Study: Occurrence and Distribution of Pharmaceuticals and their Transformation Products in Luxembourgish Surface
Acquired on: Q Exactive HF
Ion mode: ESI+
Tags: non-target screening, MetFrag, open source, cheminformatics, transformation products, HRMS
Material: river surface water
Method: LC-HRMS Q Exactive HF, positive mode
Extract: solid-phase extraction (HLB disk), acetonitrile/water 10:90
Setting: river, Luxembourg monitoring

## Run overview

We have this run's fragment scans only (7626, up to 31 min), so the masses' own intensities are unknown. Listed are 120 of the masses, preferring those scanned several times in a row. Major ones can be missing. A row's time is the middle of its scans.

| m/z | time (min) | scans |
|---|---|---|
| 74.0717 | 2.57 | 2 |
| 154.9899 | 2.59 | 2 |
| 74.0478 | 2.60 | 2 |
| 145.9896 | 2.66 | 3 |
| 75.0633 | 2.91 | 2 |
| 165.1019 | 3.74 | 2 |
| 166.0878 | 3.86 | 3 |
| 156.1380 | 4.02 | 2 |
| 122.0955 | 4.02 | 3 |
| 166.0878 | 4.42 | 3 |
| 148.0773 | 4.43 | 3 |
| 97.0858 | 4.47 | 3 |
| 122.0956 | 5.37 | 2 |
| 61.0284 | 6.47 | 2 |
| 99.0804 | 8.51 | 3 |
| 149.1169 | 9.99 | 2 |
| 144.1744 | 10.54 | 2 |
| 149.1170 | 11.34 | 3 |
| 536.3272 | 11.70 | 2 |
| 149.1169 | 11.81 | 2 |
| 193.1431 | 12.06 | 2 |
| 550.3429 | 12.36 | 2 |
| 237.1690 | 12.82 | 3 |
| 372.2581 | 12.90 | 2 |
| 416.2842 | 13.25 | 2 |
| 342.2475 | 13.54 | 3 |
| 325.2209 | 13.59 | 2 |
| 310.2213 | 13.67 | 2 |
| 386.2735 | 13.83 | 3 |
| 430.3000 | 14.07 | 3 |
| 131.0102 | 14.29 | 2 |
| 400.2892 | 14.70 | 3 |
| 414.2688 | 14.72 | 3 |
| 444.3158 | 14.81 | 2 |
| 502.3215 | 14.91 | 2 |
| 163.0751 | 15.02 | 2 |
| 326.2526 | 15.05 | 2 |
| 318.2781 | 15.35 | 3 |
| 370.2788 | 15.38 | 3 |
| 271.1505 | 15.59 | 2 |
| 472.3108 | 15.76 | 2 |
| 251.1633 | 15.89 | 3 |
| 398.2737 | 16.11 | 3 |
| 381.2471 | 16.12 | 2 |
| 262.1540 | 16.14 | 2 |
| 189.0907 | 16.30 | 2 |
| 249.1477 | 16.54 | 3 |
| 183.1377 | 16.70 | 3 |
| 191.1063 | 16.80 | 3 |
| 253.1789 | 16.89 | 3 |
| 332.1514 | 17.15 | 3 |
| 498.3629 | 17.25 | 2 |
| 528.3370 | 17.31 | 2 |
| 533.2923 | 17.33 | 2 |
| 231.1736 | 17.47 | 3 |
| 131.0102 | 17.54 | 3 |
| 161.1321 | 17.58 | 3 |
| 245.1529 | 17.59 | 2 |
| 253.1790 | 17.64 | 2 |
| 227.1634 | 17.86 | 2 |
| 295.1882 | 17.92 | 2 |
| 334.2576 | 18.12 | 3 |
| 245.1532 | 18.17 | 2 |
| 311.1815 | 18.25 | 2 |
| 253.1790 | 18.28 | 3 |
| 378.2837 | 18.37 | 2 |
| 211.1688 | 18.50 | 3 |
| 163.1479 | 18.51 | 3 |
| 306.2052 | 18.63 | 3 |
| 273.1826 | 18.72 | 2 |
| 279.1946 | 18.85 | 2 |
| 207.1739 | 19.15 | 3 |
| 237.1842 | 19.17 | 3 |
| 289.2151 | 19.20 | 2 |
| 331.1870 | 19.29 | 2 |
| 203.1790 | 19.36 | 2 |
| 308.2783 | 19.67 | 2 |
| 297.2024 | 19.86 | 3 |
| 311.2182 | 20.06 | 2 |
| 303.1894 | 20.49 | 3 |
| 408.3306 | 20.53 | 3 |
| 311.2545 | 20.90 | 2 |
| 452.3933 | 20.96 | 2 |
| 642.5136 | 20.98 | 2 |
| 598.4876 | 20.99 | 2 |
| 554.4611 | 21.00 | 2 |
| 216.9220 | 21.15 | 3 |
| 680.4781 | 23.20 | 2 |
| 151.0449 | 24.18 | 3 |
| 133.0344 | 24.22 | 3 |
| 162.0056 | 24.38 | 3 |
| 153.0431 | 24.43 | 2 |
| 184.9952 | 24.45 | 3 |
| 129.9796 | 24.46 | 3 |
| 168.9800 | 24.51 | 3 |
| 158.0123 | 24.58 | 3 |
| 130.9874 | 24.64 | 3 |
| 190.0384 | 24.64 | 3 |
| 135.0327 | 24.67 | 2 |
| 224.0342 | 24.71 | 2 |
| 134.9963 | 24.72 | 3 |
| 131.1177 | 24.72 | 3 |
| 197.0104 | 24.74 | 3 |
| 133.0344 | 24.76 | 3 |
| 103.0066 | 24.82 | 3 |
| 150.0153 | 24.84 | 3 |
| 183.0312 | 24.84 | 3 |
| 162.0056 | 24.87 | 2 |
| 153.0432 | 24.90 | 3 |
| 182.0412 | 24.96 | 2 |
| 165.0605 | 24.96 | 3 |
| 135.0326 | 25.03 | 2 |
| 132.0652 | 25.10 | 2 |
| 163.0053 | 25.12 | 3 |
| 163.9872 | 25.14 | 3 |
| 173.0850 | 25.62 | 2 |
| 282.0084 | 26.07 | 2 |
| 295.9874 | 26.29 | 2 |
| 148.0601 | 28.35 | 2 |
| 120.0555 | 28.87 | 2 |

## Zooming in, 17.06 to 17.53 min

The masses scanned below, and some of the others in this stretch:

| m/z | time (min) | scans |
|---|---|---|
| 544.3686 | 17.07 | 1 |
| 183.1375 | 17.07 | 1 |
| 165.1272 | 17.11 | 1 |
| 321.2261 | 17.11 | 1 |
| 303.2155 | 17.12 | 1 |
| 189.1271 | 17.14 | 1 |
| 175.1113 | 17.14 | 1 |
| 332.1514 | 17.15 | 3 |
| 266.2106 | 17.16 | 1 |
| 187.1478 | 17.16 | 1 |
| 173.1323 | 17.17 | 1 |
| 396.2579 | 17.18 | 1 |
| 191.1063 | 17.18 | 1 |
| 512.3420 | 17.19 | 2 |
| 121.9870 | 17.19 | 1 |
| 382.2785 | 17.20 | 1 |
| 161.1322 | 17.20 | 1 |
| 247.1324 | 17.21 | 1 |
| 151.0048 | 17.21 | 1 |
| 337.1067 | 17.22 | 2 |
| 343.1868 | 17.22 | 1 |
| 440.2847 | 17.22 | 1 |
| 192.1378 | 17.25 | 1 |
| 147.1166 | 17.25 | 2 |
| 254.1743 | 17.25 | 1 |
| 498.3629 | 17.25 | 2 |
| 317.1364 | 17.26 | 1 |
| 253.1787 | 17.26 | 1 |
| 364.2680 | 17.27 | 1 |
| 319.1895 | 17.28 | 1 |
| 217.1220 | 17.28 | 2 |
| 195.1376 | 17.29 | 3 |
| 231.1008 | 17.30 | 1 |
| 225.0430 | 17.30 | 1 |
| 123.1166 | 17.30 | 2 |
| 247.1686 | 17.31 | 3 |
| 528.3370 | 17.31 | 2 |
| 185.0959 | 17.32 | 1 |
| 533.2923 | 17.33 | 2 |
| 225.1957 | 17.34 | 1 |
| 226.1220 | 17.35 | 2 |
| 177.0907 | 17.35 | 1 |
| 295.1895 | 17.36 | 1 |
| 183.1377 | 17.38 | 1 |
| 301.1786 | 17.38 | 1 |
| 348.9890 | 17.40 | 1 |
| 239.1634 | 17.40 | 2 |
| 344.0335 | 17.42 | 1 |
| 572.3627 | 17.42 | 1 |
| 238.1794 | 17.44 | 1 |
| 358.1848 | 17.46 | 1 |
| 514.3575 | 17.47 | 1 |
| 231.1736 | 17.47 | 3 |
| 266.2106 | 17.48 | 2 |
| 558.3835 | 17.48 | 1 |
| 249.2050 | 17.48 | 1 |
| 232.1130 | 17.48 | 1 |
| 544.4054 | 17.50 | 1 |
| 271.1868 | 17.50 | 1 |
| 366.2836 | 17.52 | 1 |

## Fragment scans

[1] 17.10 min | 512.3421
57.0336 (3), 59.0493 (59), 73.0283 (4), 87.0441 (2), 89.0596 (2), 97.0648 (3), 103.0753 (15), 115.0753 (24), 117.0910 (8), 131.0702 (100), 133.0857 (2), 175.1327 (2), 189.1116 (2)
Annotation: Tentative composition C24H50NO10+.
Assigned peaks: 59.0493: C3H7O+ | 103.0753: C5H11O2+ | 115.0753: C6H11O2+ | 117.0910: C6H13O2+ | 131.0702: C6H11O3+

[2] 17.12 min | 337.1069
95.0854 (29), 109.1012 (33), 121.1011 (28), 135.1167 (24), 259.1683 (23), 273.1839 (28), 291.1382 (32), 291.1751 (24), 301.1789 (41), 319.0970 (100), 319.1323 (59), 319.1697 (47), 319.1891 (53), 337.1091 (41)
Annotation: Tentative composition C15H22NaO5S+. Another ion of the same compound would help confirm this.
Assigned peaks: 95.0854: C7H11+ | 109.1012: C8H13+ | 121.1011: C9H13+ | 135.1167: C10H15+ | 319.0970: C15H20NaO4S+ (H2O lost) | 337.1091: precursor

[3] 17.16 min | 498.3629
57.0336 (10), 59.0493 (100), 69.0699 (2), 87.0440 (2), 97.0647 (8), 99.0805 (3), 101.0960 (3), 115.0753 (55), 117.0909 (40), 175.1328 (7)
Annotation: C24H52NO9+; most likely C24H48O9 as [M+NH4]+. No structure assigned. Class: Organooxygen compounds.
Assigned peaks: 57.0336: C3H5O+ | 59.0493: C3H7O+ | 97.0647: C6H9O+ | 115.0753: C6H11O2+ | 117.0909: C6H13O2+ | 175.1328: C9H19O3+

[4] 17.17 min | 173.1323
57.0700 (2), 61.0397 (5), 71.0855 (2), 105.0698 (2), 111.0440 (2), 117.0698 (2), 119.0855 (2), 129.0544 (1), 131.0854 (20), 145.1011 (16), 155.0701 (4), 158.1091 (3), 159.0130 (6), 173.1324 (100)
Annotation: Tentative composition C13H17+.
Assigned peaks: 57.0700: C4H9+ | 71.0855: C5H11+ | 105.0698: C8H9+ (C5H8 lost) | 117.0698: C9H9+ (C4H8 lost) | 119.0855: C9H11+ (C4H6 lost) | 131.0854: C10H11+ (C3H6 lost) | 145.1011: C11H13+ (C2H4 lost) | 158.1091: C12H14+• | 173.1324: precursor
Chance of each structure: 1,1,6-Trimethyl-1,2-dihydronaphthalene, Cc1ccc2c(c1)C=CCC2(C)C as [M+H]+ (9%) | 4,6,7-trimethyl-1,2,3,4-tetrahydronaphthalen-1-ol, Cc1cc2c(cc1C)C(O)CCC2C as [M+H-H2O]+ (4%) | none of these (87%)

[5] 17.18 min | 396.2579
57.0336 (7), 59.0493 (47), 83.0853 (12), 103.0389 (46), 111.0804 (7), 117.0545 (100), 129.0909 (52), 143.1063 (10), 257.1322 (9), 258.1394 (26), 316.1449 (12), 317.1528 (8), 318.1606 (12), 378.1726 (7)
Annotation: Tentative composition C18H38NO8+. This spectrum alone may not be enough to confirm it.
Assigned peaks: 57.0336: C3H5O+ | 59.0493: C3H7O+ | 83.0853: C6H11+ | 103.0389: C4H7O3+ | 111.0804: C7H11O+ | 117.0545: C5H9O3+ | 129.0909: C7H13O2+ | 143.1063: C8H15O2+

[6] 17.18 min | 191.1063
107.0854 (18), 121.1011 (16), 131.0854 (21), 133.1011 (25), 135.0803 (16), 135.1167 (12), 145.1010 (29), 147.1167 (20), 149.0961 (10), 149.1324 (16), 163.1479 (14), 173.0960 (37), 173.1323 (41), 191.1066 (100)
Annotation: The ion is C12H15O2+.
Assigned peaks: 107.0854: C8H11+ (C4H4O2 lost) | 121.1011: C9H13+ (C3H2O2 lost) | 131.0854: C10H11+ (C2H4O2 lost) | 133.1011: C10H13+ (C2H2O2 lost) | 135.0803: C9H11O+ (C3H4O lost) | 135.1167: C10H15+ (C2O2 lost) | 145.1010: C11H13+ (CH2O2 lost) | 147.1167: C11H15+ (CO2 lost) | 149.0961: C10H13O+ (C2H2O lost) | 173.0960: C12H13O+ (H2O lost) | 191.1066: precursor

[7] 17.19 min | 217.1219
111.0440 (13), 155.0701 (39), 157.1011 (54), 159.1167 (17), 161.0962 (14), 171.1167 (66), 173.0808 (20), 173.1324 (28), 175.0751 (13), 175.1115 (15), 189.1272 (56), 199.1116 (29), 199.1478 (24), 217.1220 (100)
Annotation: The ion is C14H17O2+.
Assigned peaks: 111.0440: C6H7O2+ | 157.1011: C12H13+ (C2H4O2 lost) | 159.1167: C12H15+ (C2H2O2 lost) | 161.0962: C11H13O+ (C3H4O lost) | 171.1167: C13H15+ (CH2O2 lost) | 173.1324: C13H17+ (CO2 lost) | 175.0751: C11H11O2+ (C3H6 lost) | 175.1115: C12H15O+ (C2H2O lost) | 189.1272: C13H17O+ (CO lost) | 199.1116: C14H15O+ (H2O lost) | 217.1220: precursor

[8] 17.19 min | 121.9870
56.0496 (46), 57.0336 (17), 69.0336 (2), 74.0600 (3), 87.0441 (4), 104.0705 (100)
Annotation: Unknown.

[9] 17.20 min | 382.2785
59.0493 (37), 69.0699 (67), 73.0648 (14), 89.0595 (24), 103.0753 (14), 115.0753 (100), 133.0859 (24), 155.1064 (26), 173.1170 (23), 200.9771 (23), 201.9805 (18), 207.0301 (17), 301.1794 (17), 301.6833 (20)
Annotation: Tentative composition C18H40NO7+. Another ion of the same compound would help confirm this.
Assigned peaks: 59.0493: C3H7O+ | 69.0699: C5H9+ | 73.0648: C4H9O+ | 89.0595: C4H9O2+ | 103.0753: C5H11O2+ | 115.0753: C6H11O2+ | 133.0859: C6H13O3+ | 155.1064: C9H15O2+ | 173.1170: C9H17O3+

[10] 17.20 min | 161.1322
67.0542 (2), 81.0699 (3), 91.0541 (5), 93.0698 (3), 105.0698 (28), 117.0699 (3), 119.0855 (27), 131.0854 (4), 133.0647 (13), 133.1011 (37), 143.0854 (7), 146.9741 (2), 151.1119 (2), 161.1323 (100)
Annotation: The ion is C12H17+.
Assigned peaks: 67.0542: C5H7+ (C7H10 lost) | 81.0699: C6H9+ (C6H8 lost) | 91.0541: C7H7+ (C5H10 lost) | 93.0698: C7H9+ (C5H8 lost) | 105.0698: C8H9+ (C4H8 lost) | 117.0699: C9H9+ (C3H8 lost) | 119.0855: C9H11+ (C3H6 lost) | 131.0854: C10H11+ (C2H6 lost) | 133.1011: C10H13+ (C2H4 lost) | 161.1323: precursor
Chance of each structure for C12H18O [M+H-H2O]+: 1-ethenyl-2-methyl-5-prop-1-en-2-ylcyclohex-2-en-1-ol, C=CC1(O)CC(C(=C)C)CC=C1C (6%) | 3-(6,6-dimethyl-2-bicyclo[3.1.1]hept-2-enyl)prop-2-en-1-ol, CC1(C)C2CC=C(C=CCO)C1C2 (4%) | none of these (90%)

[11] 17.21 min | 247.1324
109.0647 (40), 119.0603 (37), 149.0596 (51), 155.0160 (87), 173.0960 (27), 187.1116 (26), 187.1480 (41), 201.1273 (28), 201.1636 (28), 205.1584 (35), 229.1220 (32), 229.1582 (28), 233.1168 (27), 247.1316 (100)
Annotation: The ion is C15H19O3+.
Assigned peaks: 109.0647: C7H9O+ | 149.0596: C9H9O2+ (C6H10O lost) | 173.0960: C12H13O+ (C3H6O2 lost) | 187.1116: C13H15O+ (C2H4O2 lost) | 201.1273: C14H17O+ (CH2O2 lost) | 229.1220: C15H17O2+ (H2O lost) | 233.1168: C14H17O3+ (CH2 lost) | 247.1316: precursor

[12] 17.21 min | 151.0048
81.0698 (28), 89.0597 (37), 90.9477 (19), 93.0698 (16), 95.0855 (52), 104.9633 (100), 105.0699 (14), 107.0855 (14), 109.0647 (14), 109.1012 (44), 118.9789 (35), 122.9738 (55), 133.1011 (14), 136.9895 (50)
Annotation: Reads as inorganic or metal-containing ion.

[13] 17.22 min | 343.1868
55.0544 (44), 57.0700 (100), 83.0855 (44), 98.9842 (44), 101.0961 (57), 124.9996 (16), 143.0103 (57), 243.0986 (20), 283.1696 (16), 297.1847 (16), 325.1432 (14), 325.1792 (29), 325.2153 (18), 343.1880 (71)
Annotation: C14H32O7P+; most likely C14H31O7P as [M+H]+. No structure assigned. Class: Organic phosphoric acids and derivatives.
Assigned peaks: 55.0544: C4H7+ | 57.0700: C4H9+ | 83.0855: C6H11+ | 98.9842: H4O4P+ | 101.0961: C6H13O+ | 124.9996: C2H6O4P+ | 143.0103: C2H8O5P+ | 243.0986: C8H20O6P+ | 325.1792: C14H30O6P+ (H2O lost) | 343.1880: precursor

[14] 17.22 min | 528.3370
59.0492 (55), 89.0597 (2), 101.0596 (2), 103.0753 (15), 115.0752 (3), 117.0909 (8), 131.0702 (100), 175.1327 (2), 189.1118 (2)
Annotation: C24H50NO11+; most likely C24H46O11 as [M+NH4]+. No structure assigned.
Assigned peaks: 59.0492: C3H7O+ | 103.0753: C5H11O2+ | 117.0909: C6H13O2+ | 131.0702: C6H11O3+

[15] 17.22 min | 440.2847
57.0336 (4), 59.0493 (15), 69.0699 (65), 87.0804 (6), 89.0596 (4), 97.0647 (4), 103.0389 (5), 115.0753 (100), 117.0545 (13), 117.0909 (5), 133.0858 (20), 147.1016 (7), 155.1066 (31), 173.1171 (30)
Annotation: Tentative composition C20H42NO9+.
Assigned peaks: 59.0493: C3H7O+ | 69.0699: C5H9+ | 87.0804: C5H11O+ | 89.0596: C4H9O2+ | 97.0647: C6H9O+ | 103.0389: C4H7O3+ | 115.0753: C6H11O2+ | 117.0545: C5H9O3+ | 117.0909: C6H13O2+ | 133.0858: C6H13O3+ | 147.1016: C7H15O3+ | 155.1066: C9H15O2+ | 173.1171: C9H17O3+

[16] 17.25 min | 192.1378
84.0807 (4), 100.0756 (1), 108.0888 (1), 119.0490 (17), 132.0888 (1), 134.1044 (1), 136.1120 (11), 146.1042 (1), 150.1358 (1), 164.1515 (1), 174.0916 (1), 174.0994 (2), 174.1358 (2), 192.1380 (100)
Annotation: C12H18NO+; most likely C12H17NO as [M+H]+. No structure assigned. A better scan would help confirm this.
Assigned peaks: 84.0807: C5H10N+ | 100.0756: C5H10NO+ (C7H8 lost) | 119.0490: C8H7O+ (C4H11N lost) | 136.1120: C9H14N+ (C3H4O lost) | 192.1380: precursor

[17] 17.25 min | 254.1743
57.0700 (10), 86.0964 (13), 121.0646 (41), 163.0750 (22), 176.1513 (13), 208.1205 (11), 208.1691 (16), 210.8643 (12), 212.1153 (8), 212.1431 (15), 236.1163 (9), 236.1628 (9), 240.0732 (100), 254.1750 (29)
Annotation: Neutral losses: CH2O2 to 208.1691. Small ions: 86.0964 C5H12N+, 57.0700 C4H9+.

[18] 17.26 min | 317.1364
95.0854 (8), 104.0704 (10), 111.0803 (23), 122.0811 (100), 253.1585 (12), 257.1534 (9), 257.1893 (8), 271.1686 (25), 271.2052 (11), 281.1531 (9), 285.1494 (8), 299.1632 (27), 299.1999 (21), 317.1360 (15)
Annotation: Tentative composition C16H22NaO5+. Another ion of the same compound would help confirm this.

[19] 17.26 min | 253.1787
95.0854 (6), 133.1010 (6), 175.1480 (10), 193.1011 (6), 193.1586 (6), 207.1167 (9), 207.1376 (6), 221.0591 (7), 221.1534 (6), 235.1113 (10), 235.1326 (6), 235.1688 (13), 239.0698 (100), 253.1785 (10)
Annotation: Tentative composition C15H25O3+. A better scan would help confirm this.

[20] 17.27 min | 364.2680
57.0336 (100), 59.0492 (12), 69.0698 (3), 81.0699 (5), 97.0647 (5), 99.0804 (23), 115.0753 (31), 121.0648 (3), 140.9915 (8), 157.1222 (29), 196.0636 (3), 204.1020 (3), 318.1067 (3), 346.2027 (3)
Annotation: C18H38NO6+; most likely C18H34O6 as [M+NH4]+. No structure assigned.
Assigned peaks: 57.0336: C3H5O+ | 59.0492: C3H7O+ | 81.0699: C6H9+ | 97.0647: C6H9O+ | 99.0804: C6H11O+ | 115.0753: C6H11O2+ | 157.1222: C9H17O2+

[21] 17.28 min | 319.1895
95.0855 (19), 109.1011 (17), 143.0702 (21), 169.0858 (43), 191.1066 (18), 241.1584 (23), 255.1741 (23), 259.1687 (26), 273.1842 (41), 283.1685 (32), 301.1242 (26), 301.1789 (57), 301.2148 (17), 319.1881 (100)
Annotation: The ion is C19H27O4+.
Assigned peaks: 95.0855: C7H11+ | 109.1011: C8H13+ | 143.0702: C7H11O3+ | 169.0858: C9H13O3+ | 191.1066: C12H15O2+ | 241.1584: C17H21O+ (C2H6O3 lost) | 255.1741: C18H23O+ (CH2O2 + H2O lost) | 259.1687: C17H23O2+ (C2H4O2 lost) | 273.1842: C18H25O2+ (CH2O2 lost) | 283.1685: C19H23O2+ (2 H2O lost) | 301.1789: C19H25O3+ (H2O lost) | 319.1881: precursor

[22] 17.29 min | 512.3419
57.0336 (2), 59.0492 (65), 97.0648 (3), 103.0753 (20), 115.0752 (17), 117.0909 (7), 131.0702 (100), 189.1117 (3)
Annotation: Tentative composition C24H50NO10+.
Assigned peaks: 59.0492: C3H7O+ | 103.0753: C5H11O2+ | 115.0752: C6H11O2+ | 117.0909: C6H13O2+ | 131.0702: C6H11O3+

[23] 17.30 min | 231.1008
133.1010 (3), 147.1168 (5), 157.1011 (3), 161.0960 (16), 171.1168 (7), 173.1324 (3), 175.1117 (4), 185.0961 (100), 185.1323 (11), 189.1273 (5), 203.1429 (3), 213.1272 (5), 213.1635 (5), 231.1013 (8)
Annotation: C14H15O3+; most likely C14H14O3 as [M+H]+. No structure assigned.
Assigned peaks: 147.1168: C11H15+ (C3O3 lost) | 161.0960: C11H13O+ (C3H2O2 lost) | 175.1117: C12H15O+ (C2O2 lost) | 185.0961: C13H13O+ (CH2O2 lost) | 231.1013: precursor

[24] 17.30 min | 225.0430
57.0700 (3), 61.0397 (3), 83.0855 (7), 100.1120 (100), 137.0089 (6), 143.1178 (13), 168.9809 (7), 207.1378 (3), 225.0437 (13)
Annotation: Small ions: 83.0855 C6H11+.

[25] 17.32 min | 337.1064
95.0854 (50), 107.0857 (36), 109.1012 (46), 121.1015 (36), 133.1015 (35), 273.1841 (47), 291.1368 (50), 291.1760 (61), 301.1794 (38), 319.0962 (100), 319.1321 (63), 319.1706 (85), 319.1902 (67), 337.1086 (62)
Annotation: Tentative composition C18H18NaO5+. This spectrum alone may not be enough to confirm it.

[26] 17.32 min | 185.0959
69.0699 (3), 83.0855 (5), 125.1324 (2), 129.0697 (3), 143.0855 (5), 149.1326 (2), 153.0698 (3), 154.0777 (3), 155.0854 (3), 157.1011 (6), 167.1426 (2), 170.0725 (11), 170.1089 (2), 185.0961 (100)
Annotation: The ion is C13H13O+.
Assigned peaks: 69.0699: C5H9+ | 129.0697: C10H9+ (C3H4O lost) | 143.0855: C11H11+ (C2H2O lost) | 153.0698: C12H9+ (CH4O lost) | 154.0777: C12H10+• | 155.0854: C12H11+ (CH2O lost) | 157.1011: C12H13+ (CO lost) | 170.0725: C12H10O+• | 185.0961: precursor

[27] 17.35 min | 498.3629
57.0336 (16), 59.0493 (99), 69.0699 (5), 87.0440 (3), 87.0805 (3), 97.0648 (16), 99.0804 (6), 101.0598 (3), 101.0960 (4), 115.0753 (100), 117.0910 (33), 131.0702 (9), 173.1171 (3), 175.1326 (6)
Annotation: C24H52NO9+; most likely C24H48O9 as [M+NH4]+. No structure assigned. Class: Organooxygen compounds.
Assigned peaks: 57.0336: C3H5O+ | 59.0493: C3H7O+ | 69.0699: C5H9+ | 97.0648: C6H9O+ | 99.0804: C6H11O+ | 115.0753: C6H11O2+ | 117.0910: C6H13O2+ | 131.0702: C6H11O3+ | 175.1326: C9H19O3+

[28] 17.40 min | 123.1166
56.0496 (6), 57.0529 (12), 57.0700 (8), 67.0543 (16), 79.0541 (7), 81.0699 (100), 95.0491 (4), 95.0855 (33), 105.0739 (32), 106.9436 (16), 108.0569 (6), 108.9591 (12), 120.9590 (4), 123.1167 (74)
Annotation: The ion is C9H15+. A better scan would help confirm this.
Assigned peaks: 57.0700: C4H9+ (C5H6 lost) | 67.0543: C5H7+ (C4H8 lost) | 79.0541: C6H7+ (C3H8 lost) | 81.0699: C6H9+ (C3H6 lost) | 95.0855: C7H11+ (C2H4 lost) | 123.1167: precursor

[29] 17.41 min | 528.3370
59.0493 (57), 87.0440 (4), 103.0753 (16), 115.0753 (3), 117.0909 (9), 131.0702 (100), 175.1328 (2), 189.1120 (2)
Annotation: C24H50NO11+; most likely C24H46O11 as [M+NH4]+. No structure assigned.
Assigned peaks: 59.0493: C3H7O+ | 103.0753: C5H11O2+ | 117.0909: C6H13O2+ | 131.0702: C6H11O3+

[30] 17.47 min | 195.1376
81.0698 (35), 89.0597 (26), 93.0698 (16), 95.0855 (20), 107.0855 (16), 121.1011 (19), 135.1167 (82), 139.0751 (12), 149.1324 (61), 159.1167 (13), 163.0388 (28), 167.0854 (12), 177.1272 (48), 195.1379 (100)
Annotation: The ion is C12H19O2+.
Assigned peaks: 81.0698: C6H9+ | 93.0698: C7H9+ | 95.0855: C7H11+ | 107.0855: C8H11+ (C4H8O2 lost) | 121.1011: C9H13+ (C3H6O2 lost) | 135.1167: C10H15+ (C2H4O2 lost) | 139.0751: C8H11O2+ (C4H8 lost) | 149.1324: C11H17+ (CH2O2 lost) | 159.1167: C12H15+ (2 H2O lost) | 177.1272: C12H17O+ (H2O lost) | 195.1379: precursor

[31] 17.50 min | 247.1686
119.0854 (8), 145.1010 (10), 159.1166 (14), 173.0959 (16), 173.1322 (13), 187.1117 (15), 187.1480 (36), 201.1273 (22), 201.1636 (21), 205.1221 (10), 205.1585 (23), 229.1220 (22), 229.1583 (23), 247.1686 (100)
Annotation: The ion is C16H23O2+.
Assigned peaks: 119.0854: C9H11+ | 145.1010: C11H13+ | 159.1166: C12H15+ (C4H8O2 lost) | 173.0959: C12H13O+ (C4H10O lost) | 173.1322: C13H17+ (C3H6O2 lost) | 187.1117: C13H15O+ (C3H8O lost) | 187.1480: C14H19+ (C2H4O2 lost) | 201.1273: C14H17O+ (C2H6O lost) | 201.1636: C15H21+ (CH2O2 lost) | 205.1221: C13H17O2+ (C3H6 lost) | 205.1585: C14H21O+ (C2H2O lost) | 229.1583: C16H21O+ (H2O lost) | 247.1686: precursor

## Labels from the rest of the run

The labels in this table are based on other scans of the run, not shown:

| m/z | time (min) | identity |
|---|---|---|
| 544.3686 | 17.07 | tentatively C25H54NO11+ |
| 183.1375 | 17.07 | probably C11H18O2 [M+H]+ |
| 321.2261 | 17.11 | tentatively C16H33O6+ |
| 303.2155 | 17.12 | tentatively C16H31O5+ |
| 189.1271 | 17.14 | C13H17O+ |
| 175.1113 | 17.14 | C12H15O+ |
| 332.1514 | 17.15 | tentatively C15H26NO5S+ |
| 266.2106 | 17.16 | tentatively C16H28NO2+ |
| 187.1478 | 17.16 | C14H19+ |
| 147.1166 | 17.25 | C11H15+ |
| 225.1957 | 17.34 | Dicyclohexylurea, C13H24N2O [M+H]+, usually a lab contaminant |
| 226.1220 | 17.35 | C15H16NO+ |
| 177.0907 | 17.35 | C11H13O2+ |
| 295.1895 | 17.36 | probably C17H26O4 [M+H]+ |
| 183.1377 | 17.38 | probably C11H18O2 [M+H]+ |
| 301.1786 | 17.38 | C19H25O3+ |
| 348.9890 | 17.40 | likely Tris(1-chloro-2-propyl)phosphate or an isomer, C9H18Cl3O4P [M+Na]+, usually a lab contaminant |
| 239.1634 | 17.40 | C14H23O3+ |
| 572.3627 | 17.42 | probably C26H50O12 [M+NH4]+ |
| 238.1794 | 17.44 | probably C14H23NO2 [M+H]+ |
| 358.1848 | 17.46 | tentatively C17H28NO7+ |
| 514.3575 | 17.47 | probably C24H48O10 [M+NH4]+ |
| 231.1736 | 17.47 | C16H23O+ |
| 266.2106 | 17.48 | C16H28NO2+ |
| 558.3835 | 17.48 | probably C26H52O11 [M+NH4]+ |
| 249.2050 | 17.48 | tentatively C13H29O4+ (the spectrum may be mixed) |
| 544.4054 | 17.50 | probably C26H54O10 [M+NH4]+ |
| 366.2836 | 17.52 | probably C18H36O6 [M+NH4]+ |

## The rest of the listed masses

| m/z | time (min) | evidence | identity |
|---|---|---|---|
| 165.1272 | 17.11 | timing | probably [M+H-H2O]+ of the molecule that gives 183.1375 (C11H18O2) |
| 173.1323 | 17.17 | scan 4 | tentatively C13H17+ |
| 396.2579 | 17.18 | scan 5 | tentatively C18H38NO8+ |
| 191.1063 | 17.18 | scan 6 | C12H15O2+ |
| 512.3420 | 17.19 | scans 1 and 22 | tentatively C24H50NO10+ |
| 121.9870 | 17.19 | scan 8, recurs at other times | unlabelled (perhaps background, or a peak's tail) |
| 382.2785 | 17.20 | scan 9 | tentatively C18H40NO7+ |
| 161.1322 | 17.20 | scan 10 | C12H17+ |
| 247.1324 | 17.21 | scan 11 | C15H19O3+ |
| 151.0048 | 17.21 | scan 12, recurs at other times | probably an inorganic or metal-containing ion (perhaps background, or a peak's tail) |
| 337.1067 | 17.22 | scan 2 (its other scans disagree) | tentatively C15H22NaO5S+ |
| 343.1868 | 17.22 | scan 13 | probably C14H31O7P [M+H]+ |
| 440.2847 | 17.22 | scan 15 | tentatively C20H42NO9+ |
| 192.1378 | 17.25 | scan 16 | probably C12H17NO [M+H]+ |
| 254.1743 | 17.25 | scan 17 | unlabelled |
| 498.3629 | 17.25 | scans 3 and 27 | probably C24H48O9 [M+NH4]+ |
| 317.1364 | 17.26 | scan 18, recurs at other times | tentatively C16H22NaO5+ (perhaps background, or a peak's tail) |
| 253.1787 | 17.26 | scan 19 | tentatively C15H25O3+ |
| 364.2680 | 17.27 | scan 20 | probably C18H34O6 [M+NH4]+ |
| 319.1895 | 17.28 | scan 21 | C19H27O4+ |
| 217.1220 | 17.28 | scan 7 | C14H17O2+ |
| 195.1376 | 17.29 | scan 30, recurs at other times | C12H19O2+ (perhaps background, or a peak's tail) |
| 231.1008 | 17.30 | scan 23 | probably C14H14O3 [M+H]+ |
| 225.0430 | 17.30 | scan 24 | unlabelled |
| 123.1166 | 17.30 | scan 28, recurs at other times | probably C9H15+ (perhaps background, or a peak's tail) |
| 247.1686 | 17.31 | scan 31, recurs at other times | C16H23O2+ (perhaps background, or a peak's tail) |
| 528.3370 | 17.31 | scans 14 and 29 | probably C24H46O11 [M+NH4]+ |
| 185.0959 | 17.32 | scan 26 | C13H13O+ |
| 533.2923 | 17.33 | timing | probably [M+Na]+ of the molecule that gives 528.3370 (C24H46O11) |
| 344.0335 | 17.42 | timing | probably [M+NH4]+ of the molecule that gives 348.9890 (likely Tris(1-chloro-2-propyl)phosphate or an isomer), usually a lab contaminant |
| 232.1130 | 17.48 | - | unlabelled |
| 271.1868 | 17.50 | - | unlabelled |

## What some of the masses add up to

- At 17.07 min, 2 masses probably come from one molecule, C11H18O2: 183.1375 [M+H]+ and 165.1272 [M+H-H2O]+.
- At 17.31 min, 2 masses probably come from one molecule, C24H46O11: 528.3370 [M+NH4]+ and 533.2923 [M+Na]+.
- At 17.40 min, 2 masses probably come from one molecule, likely Tris(1-chloro-2-propyl)phosphate or an isomer (C9H18Cl3O4P), usually a lab contaminant: 348.9890 [M+Na]+ and 344.0335 [M+NH4]+.